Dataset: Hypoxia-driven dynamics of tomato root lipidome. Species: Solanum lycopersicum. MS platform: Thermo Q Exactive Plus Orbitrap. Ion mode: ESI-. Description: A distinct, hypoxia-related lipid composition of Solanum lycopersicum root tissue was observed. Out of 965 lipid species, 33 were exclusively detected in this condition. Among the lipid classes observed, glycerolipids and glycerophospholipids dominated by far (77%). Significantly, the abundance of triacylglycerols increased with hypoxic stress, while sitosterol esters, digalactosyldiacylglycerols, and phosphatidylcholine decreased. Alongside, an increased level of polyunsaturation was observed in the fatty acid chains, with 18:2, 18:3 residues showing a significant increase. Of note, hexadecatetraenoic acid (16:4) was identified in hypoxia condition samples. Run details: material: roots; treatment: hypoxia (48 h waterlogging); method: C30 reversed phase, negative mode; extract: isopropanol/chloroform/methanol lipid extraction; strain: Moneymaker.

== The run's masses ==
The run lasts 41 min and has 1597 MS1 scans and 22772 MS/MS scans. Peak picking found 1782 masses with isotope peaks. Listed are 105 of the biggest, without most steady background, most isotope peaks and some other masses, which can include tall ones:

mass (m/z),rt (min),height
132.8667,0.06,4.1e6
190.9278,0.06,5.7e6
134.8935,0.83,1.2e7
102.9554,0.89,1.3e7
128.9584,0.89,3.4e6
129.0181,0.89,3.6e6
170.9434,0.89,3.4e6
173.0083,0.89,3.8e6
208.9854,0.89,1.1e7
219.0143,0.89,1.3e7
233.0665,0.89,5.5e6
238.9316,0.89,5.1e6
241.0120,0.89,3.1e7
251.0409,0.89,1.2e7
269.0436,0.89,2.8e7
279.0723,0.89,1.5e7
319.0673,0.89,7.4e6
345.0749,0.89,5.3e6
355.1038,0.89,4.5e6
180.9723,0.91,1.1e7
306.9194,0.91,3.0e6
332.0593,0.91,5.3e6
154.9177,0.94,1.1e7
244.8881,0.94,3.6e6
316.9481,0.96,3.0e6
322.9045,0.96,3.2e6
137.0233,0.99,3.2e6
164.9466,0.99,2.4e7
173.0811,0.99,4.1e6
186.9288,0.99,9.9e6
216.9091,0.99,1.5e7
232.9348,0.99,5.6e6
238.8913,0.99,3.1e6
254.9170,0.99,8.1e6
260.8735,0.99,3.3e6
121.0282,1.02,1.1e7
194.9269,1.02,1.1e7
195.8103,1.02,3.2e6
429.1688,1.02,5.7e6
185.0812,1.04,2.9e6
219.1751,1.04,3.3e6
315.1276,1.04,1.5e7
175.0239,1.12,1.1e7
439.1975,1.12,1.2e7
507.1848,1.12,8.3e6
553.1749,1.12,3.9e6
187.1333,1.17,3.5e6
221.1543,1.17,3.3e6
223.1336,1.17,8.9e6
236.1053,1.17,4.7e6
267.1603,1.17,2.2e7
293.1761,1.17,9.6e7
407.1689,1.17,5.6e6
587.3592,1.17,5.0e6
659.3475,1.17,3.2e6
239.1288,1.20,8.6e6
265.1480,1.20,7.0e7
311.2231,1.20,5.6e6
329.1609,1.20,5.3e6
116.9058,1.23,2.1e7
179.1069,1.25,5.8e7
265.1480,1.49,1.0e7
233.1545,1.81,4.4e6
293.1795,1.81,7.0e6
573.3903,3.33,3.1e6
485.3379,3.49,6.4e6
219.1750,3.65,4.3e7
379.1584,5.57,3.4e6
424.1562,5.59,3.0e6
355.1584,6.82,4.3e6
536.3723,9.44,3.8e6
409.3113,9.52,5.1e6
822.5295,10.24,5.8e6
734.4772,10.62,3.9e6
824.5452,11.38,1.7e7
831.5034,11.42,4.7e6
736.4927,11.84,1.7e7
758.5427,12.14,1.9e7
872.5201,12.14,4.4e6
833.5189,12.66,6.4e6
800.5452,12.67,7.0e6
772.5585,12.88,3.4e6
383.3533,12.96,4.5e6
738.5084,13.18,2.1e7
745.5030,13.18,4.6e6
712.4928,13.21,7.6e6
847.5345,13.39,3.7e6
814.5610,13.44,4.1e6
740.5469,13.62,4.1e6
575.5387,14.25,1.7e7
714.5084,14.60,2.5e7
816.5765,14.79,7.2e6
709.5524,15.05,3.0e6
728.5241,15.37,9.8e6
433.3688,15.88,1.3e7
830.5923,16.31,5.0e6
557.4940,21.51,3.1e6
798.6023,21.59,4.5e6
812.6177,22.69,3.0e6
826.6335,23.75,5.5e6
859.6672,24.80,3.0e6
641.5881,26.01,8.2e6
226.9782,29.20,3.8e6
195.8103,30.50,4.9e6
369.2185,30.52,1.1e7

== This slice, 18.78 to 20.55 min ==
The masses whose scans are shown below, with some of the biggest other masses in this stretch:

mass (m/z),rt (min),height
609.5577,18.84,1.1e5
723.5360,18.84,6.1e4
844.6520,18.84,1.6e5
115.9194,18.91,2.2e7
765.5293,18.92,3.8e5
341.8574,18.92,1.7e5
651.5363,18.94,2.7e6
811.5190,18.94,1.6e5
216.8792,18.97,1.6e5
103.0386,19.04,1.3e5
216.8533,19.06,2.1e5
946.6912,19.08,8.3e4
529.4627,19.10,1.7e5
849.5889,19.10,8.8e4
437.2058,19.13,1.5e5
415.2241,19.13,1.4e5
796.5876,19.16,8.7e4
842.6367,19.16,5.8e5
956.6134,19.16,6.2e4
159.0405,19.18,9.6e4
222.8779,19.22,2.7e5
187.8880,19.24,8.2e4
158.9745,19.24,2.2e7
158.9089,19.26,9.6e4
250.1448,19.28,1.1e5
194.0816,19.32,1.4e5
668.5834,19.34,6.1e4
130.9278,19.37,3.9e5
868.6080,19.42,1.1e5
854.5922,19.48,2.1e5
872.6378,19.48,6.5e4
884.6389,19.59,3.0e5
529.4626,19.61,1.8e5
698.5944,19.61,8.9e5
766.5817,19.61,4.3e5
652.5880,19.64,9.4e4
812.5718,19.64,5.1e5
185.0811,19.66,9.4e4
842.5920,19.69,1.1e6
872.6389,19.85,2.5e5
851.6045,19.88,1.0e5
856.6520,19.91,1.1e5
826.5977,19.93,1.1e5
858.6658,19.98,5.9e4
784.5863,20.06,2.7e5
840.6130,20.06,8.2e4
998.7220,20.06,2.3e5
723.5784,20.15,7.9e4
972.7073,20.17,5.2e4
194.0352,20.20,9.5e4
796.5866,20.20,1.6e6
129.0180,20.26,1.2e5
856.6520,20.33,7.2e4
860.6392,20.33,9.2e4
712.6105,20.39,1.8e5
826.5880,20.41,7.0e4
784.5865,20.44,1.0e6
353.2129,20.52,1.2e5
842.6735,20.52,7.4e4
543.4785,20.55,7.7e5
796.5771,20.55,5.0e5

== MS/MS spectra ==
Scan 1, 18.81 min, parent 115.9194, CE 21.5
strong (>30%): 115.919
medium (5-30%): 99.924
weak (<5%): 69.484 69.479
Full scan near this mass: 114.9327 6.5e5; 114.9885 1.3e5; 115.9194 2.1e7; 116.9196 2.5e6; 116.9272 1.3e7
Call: Likely inorganic or metal-containing ion. This scan alone may not settle the call. (p = 0.78)

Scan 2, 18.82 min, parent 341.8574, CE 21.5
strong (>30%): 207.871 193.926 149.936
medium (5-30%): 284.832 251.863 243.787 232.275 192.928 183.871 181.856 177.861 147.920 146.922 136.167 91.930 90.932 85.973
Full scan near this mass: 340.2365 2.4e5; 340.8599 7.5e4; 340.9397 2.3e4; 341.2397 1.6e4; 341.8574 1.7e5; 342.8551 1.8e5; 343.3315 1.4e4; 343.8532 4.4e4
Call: Likely inorganic or metal-containing ion. (p = 0.80)

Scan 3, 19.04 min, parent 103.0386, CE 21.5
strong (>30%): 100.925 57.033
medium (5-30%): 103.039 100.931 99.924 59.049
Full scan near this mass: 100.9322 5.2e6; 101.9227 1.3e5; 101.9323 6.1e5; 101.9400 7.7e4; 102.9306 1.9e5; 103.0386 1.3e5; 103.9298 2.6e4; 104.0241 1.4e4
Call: Precursor loses CH2O2 to 57.033. The spectrum may be mixed.

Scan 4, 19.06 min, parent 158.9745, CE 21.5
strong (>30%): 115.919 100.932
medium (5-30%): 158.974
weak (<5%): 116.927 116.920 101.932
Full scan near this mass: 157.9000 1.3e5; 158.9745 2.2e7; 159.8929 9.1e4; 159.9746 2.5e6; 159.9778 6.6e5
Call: Likely inorganic or metal-containing ion. (p = 0.80)

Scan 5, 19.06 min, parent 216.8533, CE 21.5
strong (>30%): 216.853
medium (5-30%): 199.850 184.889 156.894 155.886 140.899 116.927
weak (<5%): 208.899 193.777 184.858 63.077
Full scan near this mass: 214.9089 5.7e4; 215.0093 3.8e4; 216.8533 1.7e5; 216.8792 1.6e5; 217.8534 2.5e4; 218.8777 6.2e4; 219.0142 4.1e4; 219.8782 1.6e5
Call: Likely inorganic or metal-containing ion. (p = 0.80)

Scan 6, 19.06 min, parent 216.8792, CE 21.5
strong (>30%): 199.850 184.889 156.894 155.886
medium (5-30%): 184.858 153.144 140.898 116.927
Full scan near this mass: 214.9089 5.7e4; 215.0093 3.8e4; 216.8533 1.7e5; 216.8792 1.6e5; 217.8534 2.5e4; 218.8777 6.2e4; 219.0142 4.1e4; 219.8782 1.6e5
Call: Likely inorganic or metal-containing ion. (p = 0.80) The spectrum may be mixed.

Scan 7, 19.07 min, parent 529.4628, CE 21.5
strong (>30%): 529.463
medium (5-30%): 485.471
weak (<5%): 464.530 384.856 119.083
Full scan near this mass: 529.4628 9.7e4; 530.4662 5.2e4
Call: Tentative composition C35H61O3-. (p = 0.69).
Peak assignments: 529.463 C35H61O3- (precursor); 485.471 C34H61O- (loss of CO2)

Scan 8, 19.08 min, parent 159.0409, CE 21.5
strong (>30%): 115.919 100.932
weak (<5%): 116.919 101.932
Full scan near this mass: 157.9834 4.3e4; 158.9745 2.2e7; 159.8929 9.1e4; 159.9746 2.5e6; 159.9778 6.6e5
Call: Likely inorganic or metal-containing ion. (p = 0.80) The spectrum may be mixed.

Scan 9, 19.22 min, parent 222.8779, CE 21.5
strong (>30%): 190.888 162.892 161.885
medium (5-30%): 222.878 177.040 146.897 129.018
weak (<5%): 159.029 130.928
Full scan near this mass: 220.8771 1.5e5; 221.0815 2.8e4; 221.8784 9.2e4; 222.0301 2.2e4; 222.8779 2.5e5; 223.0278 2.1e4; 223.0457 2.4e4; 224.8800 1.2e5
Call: Likely inorganic or metal-containing ion. (p = 0.80)

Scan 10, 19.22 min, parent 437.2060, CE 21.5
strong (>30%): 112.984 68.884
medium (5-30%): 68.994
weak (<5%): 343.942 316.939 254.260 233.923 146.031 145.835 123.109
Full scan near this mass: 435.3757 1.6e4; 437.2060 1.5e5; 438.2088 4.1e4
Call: Tentative composition C23H30N2NaO5-. This ion alone may not settle the call. Much of the strong signal is not assigned to this ion.

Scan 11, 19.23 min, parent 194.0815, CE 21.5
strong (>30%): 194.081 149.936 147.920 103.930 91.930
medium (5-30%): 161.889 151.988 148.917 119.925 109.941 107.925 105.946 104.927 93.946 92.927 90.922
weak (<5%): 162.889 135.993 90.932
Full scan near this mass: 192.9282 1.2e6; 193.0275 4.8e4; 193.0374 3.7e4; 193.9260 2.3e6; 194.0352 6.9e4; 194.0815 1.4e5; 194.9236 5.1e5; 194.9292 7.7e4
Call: Likely inorganic or metal-containing ion. (p = 0.80) The spectrum may be mixed.

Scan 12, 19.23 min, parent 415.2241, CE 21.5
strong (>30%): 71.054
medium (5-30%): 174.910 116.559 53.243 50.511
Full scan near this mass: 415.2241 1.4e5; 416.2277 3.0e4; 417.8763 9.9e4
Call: Tentative composition C23H31N2O5-. This ion alone may not settle the call. Much of the strong signal is not assigned to this ion.

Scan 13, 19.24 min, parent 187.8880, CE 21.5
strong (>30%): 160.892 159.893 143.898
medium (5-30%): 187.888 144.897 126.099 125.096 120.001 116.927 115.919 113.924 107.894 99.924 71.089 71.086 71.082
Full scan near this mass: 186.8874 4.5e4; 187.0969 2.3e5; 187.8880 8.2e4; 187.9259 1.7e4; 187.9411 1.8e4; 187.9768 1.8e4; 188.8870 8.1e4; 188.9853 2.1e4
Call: Likely inorganic or metal-containing ion. (p = 0.80)

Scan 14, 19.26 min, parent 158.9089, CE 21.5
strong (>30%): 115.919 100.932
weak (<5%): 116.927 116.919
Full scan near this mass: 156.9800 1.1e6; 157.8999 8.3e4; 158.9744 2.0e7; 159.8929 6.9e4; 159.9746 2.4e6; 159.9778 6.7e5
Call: Likely inorganic or metal-containing ion. (p = 0.80) The spectrum may be mixed.

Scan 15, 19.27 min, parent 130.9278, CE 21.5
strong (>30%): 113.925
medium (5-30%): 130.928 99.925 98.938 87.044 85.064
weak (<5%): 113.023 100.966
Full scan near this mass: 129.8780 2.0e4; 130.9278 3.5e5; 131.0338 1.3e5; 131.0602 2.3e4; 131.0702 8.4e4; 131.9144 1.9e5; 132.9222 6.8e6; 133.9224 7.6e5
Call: Likely inorganic or metal-containing ion. (p = 0.80)

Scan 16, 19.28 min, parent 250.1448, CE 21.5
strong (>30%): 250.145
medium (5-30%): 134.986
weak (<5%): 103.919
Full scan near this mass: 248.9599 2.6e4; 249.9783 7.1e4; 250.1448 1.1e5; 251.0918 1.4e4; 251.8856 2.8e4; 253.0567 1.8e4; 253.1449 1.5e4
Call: Likely inorganic or metal-containing ion. This scan alone may not settle the call. (p = 0.78)

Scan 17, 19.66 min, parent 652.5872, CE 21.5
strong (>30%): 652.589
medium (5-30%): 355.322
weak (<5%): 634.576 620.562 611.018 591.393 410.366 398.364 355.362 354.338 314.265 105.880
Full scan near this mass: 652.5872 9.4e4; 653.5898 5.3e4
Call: Tentatively the lipid Cer 40:1;O4 (C40H79NO5, [M-H]-). (p = 0.95).
Peak assignments: 652.589 C40H78NO5- (precursor); 620.562 C39H74NO4- (loss of CH4O); 398.364 C24H48NO3-; 355.322 C22H43O3-; 354.338 C22H44NO2-

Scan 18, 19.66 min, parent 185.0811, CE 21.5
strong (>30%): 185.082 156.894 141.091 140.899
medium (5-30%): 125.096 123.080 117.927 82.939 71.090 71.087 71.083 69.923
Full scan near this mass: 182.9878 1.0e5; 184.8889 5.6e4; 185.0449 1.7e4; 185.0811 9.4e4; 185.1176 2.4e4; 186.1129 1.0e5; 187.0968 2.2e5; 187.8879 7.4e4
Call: Precursor loses CO2 to 141.091. The spectrum may be mixed.

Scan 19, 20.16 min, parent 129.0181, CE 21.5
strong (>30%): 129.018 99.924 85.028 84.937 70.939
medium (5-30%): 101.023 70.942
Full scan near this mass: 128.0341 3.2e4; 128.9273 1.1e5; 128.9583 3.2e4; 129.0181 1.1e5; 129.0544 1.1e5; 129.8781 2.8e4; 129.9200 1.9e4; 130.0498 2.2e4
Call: Likely inorganic or metal-containing ion. (p = 0.80) The spectrum may be mixed.

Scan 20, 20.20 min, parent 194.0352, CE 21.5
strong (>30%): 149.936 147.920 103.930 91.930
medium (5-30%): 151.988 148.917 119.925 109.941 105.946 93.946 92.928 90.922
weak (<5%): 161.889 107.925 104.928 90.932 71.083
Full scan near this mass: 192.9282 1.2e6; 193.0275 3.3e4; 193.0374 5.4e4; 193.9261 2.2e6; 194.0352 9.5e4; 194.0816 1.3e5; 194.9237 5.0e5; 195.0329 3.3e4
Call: Likely inorganic or metal-containing ion. (p = 0.80) The spectrum may be mixed.

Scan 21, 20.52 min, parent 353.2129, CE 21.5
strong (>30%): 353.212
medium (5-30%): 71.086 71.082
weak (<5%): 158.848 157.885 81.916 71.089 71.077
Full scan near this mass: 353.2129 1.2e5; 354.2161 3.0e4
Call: The ion is C23H29O3-. This scan alone may not settle the call.

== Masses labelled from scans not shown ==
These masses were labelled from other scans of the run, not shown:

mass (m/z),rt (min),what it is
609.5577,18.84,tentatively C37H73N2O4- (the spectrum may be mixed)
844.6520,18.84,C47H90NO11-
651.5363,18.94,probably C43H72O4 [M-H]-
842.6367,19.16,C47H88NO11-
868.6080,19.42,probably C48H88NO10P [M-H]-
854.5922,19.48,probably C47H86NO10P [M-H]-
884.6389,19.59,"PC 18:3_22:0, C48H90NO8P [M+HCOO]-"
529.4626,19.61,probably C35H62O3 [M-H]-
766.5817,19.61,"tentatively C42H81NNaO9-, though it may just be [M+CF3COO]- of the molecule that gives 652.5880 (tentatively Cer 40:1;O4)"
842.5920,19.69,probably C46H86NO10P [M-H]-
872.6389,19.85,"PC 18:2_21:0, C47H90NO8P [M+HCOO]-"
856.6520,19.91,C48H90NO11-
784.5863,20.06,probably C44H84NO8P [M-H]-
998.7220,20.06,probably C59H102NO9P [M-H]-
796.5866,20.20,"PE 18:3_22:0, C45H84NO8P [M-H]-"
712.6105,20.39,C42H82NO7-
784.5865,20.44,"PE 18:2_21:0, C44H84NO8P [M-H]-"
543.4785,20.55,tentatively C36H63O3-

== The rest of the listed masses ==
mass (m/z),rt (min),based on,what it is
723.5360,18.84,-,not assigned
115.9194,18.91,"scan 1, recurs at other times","probably an inorganic or metal-containing ion (perhaps background, or a peak's tail)"
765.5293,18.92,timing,probably [M+CF3COO]- of the molecule that gives 651.5363 (C43H72O4)
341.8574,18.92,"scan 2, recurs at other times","probably an inorganic or metal-containing ion (perhaps background, or a peak's tail)"
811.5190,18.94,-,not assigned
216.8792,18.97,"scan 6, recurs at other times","probably an inorganic or metal-containing ion (perhaps background, or a peak's tail)"
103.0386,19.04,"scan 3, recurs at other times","not assigned (perhaps background, or a peak's tail)"
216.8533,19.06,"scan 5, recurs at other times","probably an inorganic or metal-containing ion (perhaps background, or a peak's tail)"
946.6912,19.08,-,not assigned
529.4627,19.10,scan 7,tentatively C35H61O3-
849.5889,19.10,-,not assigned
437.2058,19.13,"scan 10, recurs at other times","tentatively C23H30N2NaO5- (the spectrum may be mixed) (perhaps background, or a peak's tail)"
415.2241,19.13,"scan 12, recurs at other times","tentatively C23H31N2O5- (the spectrum may be mixed) (perhaps background, or a peak's tail)"
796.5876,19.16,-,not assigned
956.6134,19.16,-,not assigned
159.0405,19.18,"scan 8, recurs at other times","probably an inorganic or metal-containing ion (perhaps background, or a peak's tail)"
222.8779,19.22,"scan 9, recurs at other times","probably an inorganic or metal-containing ion (perhaps background, or a peak's tail)"
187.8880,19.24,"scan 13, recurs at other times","probably an inorganic or metal-containing ion (perhaps background, or a peak's tail)"
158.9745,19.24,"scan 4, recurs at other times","probably an inorganic or metal-containing ion (perhaps background, or a peak's tail)"
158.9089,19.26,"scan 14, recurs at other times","probably an inorganic or metal-containing ion (perhaps background, or a peak's tail)"
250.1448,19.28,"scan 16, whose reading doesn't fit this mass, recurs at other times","not assigned (perhaps background, or a peak's tail)"
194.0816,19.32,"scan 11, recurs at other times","probably an inorganic or metal-containing ion (perhaps background, or a peak's tail)"
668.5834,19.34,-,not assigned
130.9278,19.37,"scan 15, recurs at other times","probably an inorganic or metal-containing ion (perhaps background, or a peak's tail)"
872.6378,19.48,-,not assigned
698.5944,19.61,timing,probably [M+HCOO]- of the molecule that gives 652.5880 (tentatively Cer 40:1;O4)
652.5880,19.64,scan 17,"tentatively Cer 40:1;O4, C40H79NO5 [M-H]-"
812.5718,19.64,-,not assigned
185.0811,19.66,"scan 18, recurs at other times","not assigned (perhaps background, or a peak's tail)"
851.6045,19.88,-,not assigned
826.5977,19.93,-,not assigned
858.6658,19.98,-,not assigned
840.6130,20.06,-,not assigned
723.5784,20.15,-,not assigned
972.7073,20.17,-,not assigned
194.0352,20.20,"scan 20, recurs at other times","probably an inorganic or metal-containing ion (perhaps background, or a peak's tail)"
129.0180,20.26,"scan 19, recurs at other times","probably an inorganic or metal-containing ion (perhaps background, or a peak's tail)"
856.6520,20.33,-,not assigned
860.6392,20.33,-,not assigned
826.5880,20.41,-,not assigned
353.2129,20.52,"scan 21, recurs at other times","probably C23H29O3- (perhaps background, or a peak's tail)"
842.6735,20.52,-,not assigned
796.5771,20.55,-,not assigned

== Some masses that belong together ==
- At 18.94 min, 2 masses probably come from one molecule, C43H72O4: 651.5363 [M-H]- and 765.5293 [M+CF3COO]-.
- At 19.64 min, 2 masses probably come from one molecule, tentatively Cer 40:1;O4 (C40H79NO5): 652.5880 [M-H]- and 698.5944 [M+HCOO]-.